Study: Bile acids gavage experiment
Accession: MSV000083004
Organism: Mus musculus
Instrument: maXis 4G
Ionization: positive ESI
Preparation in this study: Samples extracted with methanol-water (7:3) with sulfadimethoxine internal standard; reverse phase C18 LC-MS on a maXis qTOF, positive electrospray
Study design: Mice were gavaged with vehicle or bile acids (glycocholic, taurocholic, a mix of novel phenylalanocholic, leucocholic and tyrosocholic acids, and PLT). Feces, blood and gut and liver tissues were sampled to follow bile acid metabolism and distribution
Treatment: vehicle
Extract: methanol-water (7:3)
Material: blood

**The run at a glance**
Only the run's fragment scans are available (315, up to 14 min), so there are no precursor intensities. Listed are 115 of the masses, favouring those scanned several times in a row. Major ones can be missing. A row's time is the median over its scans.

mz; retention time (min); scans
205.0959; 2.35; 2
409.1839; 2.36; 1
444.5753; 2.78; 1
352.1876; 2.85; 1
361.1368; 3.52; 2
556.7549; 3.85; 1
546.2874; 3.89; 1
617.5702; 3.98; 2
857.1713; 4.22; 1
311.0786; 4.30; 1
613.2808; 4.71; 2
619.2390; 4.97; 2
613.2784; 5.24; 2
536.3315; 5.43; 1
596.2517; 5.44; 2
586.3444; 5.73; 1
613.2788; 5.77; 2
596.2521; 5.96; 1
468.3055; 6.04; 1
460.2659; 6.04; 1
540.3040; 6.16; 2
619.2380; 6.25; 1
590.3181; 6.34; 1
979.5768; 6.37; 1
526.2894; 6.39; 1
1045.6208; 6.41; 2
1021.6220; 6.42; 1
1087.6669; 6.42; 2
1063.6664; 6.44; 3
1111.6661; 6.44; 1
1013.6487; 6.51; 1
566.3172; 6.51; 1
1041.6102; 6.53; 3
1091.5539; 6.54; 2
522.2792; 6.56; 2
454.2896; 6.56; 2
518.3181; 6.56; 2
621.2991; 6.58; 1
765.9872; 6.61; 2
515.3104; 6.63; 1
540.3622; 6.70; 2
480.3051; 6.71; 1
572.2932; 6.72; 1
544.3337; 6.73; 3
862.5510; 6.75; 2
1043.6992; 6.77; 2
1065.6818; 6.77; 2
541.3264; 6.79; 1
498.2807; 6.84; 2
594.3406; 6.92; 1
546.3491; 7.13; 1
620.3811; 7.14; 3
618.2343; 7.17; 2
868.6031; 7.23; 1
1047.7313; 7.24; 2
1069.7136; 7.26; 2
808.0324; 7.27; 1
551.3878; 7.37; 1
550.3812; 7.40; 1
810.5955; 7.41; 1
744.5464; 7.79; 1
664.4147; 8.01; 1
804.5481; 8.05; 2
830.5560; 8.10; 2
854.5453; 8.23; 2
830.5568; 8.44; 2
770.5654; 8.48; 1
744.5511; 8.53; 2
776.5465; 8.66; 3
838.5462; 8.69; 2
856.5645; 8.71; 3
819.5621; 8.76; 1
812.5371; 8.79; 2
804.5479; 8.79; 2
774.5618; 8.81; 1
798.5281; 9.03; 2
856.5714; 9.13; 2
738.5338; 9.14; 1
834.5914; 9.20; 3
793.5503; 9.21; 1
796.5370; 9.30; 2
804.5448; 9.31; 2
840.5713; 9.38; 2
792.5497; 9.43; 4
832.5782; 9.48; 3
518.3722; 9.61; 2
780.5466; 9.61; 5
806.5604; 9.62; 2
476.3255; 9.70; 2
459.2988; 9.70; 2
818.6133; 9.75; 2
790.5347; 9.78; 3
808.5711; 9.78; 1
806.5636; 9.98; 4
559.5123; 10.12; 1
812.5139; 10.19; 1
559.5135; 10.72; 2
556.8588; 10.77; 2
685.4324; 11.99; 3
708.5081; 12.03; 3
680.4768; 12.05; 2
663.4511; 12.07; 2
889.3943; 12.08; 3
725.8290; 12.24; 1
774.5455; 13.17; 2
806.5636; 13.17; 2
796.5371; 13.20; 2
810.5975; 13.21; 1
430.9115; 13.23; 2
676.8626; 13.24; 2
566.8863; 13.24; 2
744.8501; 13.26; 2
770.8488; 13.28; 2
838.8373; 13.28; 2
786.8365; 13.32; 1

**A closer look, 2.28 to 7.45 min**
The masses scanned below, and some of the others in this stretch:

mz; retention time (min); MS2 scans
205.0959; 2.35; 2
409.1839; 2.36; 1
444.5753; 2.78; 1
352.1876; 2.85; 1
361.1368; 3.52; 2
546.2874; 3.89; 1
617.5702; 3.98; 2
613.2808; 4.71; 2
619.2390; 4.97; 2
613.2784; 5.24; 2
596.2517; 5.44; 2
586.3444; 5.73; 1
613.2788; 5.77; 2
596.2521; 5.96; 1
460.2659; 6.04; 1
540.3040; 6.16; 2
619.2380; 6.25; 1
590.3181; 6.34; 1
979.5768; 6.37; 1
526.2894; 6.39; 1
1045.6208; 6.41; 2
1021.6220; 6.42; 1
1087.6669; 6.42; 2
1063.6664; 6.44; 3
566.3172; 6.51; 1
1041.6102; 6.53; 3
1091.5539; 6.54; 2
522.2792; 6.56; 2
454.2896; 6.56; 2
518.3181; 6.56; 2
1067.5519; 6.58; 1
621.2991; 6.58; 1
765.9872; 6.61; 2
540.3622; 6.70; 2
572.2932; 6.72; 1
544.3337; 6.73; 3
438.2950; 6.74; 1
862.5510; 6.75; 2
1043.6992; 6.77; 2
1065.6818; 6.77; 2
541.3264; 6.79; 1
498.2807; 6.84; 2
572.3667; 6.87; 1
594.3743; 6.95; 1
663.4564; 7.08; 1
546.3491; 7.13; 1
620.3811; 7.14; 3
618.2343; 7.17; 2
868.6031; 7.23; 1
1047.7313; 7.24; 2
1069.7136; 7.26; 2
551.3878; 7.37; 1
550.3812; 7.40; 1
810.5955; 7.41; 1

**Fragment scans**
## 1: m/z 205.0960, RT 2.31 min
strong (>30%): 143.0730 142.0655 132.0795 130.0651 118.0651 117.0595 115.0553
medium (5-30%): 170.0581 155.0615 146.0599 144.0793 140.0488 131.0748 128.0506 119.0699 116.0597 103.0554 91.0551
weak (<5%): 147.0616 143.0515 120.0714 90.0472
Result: [M+H]+ of Tryptophan (C11H12N2O2); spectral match. NC(Cc1c[nH]c2ccccc12)C(=O)O.
Peak assignments: 91.0551: C7H7+ loss of C4H6N2O2 | 103.0554: C8H7+ loss of C3H6N2O2 | 115.0553: C9H7+ loss of C2H6N2O2 | 118.0651: C8H8N+ (*c1c[nH]c2ccccc12) | 128.0506: C9H6N+ loss of C2H7NO2 | 130.0651: C9H8N+ indolylmethyl (quinolinium) | 140.0488: C10H6N+ | 142.0655: C10H8N+ loss of CH5NO2 | 143.0730: C10H9N+• | 146.0599: C9H8NO+ loss of C2H5NO | 155.0615: C10H7N2+

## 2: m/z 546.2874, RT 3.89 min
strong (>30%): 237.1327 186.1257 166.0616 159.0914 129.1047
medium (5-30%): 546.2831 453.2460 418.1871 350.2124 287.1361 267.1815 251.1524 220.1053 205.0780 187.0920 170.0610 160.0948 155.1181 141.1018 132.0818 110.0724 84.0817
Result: By mass alone: 132.0818 C9H10N+, 84.0817 C5H10N+.

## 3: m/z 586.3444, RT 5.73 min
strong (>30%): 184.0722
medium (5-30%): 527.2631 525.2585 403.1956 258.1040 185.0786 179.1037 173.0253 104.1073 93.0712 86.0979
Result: Likely the lipid PC 22:4 (C30H52NO8P, [M+H]+). (p = 0.82).
Peak assignments: 93.0712: C7H9+ | 104.1073: C5H14NO+

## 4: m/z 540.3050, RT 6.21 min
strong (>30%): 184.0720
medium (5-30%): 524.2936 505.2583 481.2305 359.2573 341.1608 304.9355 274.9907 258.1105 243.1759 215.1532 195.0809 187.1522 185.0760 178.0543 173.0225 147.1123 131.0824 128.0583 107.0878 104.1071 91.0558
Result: [M+H]+ of LPC 20:6, C28H46NO7P (rule-based lipid annotation).
Peak assignments: 104.1071: C5H14NO+ | 195.0809: C14H11O+ | 243.1759: C17H23O+ | 258.1105: C8H21NO6P+ | 359.2573: C23H35O3+ loss of C5H12NO4P

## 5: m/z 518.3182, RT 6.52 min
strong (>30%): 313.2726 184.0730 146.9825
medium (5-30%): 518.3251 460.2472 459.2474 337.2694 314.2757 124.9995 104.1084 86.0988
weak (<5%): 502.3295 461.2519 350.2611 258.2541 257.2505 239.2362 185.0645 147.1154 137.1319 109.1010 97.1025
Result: Composition C24H50NNaO7P+; not identified further. (p = 1.00).
Peak assignments: 104.1084: C5H14NO+ | 146.9825: C2H5NaO4P+ | 239.2362: C16H31O+ | 313.2726: C19H37O3+ | 337.2694: C19H38NaO3+ loss of C5H12NO4P | 459.2474: C21H41NaO7P+ loss of C3H9N | 460.2472: C20H40NNaO7P+ loss of C4H10 | 518.3251: C24H50NNaO7P+ precursor

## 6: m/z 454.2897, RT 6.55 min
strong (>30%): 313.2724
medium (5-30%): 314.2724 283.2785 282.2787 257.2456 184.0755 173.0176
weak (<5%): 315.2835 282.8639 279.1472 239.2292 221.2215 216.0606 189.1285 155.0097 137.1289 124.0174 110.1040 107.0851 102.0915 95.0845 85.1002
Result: Composition C21H45NO7P+; not identified further. (p = 1.00).
Peak assignments: 85.1002: C6H13+ | 155.0097: C3H8O5P+ | 282.2787: C18H36NO+ loss of C3H9O6P | 313.2724: C19H37O3+ loss of C2H8NO4P

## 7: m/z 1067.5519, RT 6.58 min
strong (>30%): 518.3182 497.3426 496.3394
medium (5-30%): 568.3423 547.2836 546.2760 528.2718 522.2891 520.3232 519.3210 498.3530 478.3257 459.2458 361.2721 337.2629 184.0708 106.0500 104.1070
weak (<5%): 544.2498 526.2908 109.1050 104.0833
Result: By mass alone: 106.0500 C3H8NO3+, 104.1070 C5H14NO+. Often a marker: 104.1070 (choline); isomers are possible.

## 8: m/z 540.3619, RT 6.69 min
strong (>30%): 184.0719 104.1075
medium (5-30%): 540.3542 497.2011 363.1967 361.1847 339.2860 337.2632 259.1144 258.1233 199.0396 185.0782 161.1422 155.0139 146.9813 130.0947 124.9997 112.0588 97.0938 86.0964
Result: Tentatively CCCCCCCCCCCCCCCCCC(=O)OCC(COP(=O)([O-])OCC[N+](C)(C)C)OO or a related isomer (C26H54NO8P, [M+H]+). A better scan would help confirm this. (p = 0.52).
Peak assignments: 86.0964: C5H12N+ | 104.1075: C5H14NO+ | 124.9997: C2H6O4P+

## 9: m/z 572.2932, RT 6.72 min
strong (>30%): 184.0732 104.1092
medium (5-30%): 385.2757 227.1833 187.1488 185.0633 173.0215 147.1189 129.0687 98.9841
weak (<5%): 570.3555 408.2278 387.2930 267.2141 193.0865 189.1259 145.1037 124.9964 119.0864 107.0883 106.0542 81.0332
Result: Tentative composition C28H47NO9P+. A better scan would help confirm this. (p = 0.74).
Peak assignments: 98.9841: H4O4P+ | 173.0215: C3H10O6P+ | 187.1488: C14H19+ | 193.0865: C11H13O3+ | 385.2757: C25H37O3+ loss of C3H10NO6P | 387.2930: C25H39O3+ loss of C3H8NO6P

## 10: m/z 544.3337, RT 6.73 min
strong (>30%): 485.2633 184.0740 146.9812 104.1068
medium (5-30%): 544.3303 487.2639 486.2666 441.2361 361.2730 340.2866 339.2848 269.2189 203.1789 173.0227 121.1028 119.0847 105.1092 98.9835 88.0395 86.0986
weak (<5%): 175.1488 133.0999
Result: Composition C26H52NNaO7P+; not identified further. (p = 1.00).
Peak assignments: 88.0395: C3H6NO2+ | 104.1068: C5H14NO+ | 119.0847: C9H11+ | 146.9812: C2H5NaO4P+ | 175.1488: C13H19+ | 441.2361: C21H39NaO6P+ loss of C5H13NO | 485.2633: C23H43NaO7P+ loss of C3H9N

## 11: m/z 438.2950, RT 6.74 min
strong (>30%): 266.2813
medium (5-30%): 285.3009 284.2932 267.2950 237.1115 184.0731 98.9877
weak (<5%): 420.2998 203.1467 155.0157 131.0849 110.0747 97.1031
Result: Composition C21H45NO6P+; not identified further. A better scan would help confirm this.

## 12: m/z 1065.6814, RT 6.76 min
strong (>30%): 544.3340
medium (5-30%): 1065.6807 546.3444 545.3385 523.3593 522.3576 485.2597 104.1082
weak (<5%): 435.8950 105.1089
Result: Composition C52H104N2NaO14P2+; not identified further. Much of the strong signal is not assigned to this ion.

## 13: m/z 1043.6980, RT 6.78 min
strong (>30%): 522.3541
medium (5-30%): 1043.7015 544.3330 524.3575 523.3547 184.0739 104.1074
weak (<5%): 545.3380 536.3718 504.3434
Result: Composition C52H105N2O14P2+; not identified further. Much of the strong signal is not assigned to this ion.

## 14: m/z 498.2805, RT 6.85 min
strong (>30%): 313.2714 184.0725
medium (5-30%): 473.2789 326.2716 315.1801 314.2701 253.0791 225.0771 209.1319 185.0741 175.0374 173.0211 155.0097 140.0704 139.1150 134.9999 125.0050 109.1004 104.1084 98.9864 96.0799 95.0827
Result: Likely formula C22H44NO9P ([M+H]+, ion C22H45NO9P+). (p = 0.74).
Peak assignments: 96.0799: C6H10N+ | 104.1084: C5H14NO+ | 109.1004: C8H13+ | 140.0704: C7H10NO2+ | 155.0097: C3H8O5P+ | 173.0211: C3H10O6P+ | 175.0374: C3H12O6P+ | 225.0771: C11H13O5+ | 314.2701: C18H36NO3+ loss of C4H9O6P | 315.1801: C16H27O6+ | 326.2716: C19H36NO3+ loss of C3H9O6P

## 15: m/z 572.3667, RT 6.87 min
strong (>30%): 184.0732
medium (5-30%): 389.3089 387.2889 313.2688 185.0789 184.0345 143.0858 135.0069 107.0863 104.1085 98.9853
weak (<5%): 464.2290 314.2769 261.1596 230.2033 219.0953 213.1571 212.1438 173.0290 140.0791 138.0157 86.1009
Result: Likely formula C30H54NO7P ([M+H]+, ion C30H55NO7P+). (p = 0.83).
Peak assignments: 98.9853: H4O4P+ | 107.0863: C8H11+ | 143.0858: C11H11+ | 212.1438: C15H18N+ | 387.2889: C25H39O3+

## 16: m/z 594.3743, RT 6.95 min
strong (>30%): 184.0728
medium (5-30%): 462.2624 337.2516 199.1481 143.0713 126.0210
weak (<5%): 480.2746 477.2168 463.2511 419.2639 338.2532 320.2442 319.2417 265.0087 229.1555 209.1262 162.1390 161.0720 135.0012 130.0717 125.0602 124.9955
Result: Likely the lipid PC 21:1;O (C29H56NO9P, [M+H]+). (p = 0.74).
Peak assignments: 143.0713: C7H11O3+ | 199.1481: C15H19+ | 337.2516: C17H38O4P+ | 462.2624: C22H41NO7P+ loss of C7H16O2

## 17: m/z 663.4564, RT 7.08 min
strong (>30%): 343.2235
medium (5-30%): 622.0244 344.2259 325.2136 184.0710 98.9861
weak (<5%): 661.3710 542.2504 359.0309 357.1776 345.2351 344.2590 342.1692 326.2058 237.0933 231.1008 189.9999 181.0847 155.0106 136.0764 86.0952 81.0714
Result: Composition C40H64NaO6+; not identified further. A better scan would help confirm this. (p = 0.94).
Peak assignments: 325.2136: C20H30NaO2+ | 343.2235: C20H32NaO3+

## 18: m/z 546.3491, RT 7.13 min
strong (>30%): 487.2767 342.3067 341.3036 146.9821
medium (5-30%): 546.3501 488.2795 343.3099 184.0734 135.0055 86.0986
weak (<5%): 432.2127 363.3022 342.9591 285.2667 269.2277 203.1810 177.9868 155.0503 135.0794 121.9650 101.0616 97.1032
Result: Likely the lipid LPC 18:0 (C26H54NO7P, [M+Na]+). (p = 0.74).
Peak assignments: 146.9821: C2H5NaO4P+ | 269.2277: C20H29+ | 341.3036: C21H41O3+ | 487.2767: C23H45NaO7P+ loss of C3H9N | 546.3501: C26H54NNaO7P+ precursor

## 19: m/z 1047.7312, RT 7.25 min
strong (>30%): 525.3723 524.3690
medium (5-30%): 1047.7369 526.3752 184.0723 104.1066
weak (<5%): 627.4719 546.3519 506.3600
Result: Composition C52H109N2O14P2+; not identified further. Much of the strong signal is not assigned to this ion.

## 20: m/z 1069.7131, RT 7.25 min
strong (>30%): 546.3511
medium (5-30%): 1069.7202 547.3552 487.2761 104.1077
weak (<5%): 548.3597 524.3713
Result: Composition C52H108N2NaO14P2+; not identified further. Much of the strong signal is not assigned to this ion.

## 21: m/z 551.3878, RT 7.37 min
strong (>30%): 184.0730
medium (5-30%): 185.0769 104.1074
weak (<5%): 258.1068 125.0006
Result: Likely the lipid LPC 20:1 (C28H56NO7P, [M+H]+). The selected precursor is its M+1 isotope peak. (p = 0.88)

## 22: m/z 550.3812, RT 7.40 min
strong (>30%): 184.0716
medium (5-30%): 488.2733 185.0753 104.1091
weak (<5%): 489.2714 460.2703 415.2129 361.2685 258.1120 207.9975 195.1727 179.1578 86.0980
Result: Composition C28H57NO7P+; not identified further. A better scan would help confirm this.

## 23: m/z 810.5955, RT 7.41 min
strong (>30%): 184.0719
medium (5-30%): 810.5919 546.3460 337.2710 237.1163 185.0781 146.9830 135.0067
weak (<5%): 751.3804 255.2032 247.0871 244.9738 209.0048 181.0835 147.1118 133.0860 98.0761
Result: Composition C46H85NO8P+; not identified further. A better scan would help confirm this.

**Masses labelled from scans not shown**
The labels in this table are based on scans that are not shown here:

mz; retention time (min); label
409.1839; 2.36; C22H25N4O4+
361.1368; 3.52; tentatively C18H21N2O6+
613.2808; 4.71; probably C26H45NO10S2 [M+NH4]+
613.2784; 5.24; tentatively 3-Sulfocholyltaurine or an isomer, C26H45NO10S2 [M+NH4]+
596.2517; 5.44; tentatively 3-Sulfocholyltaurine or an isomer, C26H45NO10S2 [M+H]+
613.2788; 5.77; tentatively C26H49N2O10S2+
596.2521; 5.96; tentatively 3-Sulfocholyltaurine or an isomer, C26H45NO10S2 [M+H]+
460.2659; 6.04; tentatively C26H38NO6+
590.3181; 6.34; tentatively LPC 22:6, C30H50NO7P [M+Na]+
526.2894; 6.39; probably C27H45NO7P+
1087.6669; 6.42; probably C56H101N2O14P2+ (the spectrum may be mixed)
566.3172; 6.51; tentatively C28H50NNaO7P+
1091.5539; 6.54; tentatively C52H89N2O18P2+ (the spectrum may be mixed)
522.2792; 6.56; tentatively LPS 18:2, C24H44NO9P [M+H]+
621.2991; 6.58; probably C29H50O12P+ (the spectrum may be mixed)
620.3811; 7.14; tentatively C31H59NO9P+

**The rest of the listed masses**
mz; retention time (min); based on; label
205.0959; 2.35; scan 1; putatively Tryptophan, C11H12N2O2 [M+H]+
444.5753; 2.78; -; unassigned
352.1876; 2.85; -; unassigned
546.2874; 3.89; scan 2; unassigned
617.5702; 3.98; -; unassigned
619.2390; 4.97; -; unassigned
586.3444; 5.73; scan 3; likely PC 22:4, C30H52NO8P [M+H]+
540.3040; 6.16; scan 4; LPC 20:6, C28H46NO7P [M+H]+
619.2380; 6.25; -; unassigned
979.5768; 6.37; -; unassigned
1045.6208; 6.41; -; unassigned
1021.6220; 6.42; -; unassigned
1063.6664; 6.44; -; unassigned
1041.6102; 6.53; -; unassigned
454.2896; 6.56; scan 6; C21H45NO7P+
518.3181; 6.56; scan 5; C24H50NNaO7P+
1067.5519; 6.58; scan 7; unassigned
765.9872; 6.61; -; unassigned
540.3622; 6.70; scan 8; tentatively CCCCCCCCCCCCCCCCCC(=O)OCC(COP(=O)([O-])OCC[N+](C)(C)C)OO or an isomer, C26H54NO8P [M+H]+
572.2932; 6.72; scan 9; tentatively C28H47NO9P+
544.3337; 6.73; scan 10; C26H52NNaO7P+
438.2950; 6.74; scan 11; probably C21H45NO6P+
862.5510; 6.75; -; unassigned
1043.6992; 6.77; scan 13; probably C52H105N2O14P2+ (the spectrum may be mixed)
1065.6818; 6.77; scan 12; probably C52H104N2NaO14P2+ (the spectrum may be mixed)
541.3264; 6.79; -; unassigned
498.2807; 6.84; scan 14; probably C22H44NO9P [M+H]+
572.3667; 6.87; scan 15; probably C30H54NO7P [M+H]+
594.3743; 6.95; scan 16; likely PC 21:1;O, C29H56NO9P [M+H]+
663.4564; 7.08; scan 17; probably C40H64NaO6+
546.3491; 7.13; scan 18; likely LPC 18:0, C26H54NO7P [M+Na]+
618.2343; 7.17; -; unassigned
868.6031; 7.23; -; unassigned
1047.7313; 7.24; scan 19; probably C52H109N2O14P2+ (the spectrum may be mixed)
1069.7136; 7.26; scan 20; probably C52H108N2NaO14P2+ (the spectrum may be mixed)
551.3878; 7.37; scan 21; perhaps an isotope peak of C28H57NO7P+
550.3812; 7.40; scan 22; probably C28H57NO7P+
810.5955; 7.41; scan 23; probably C46H85NO8P+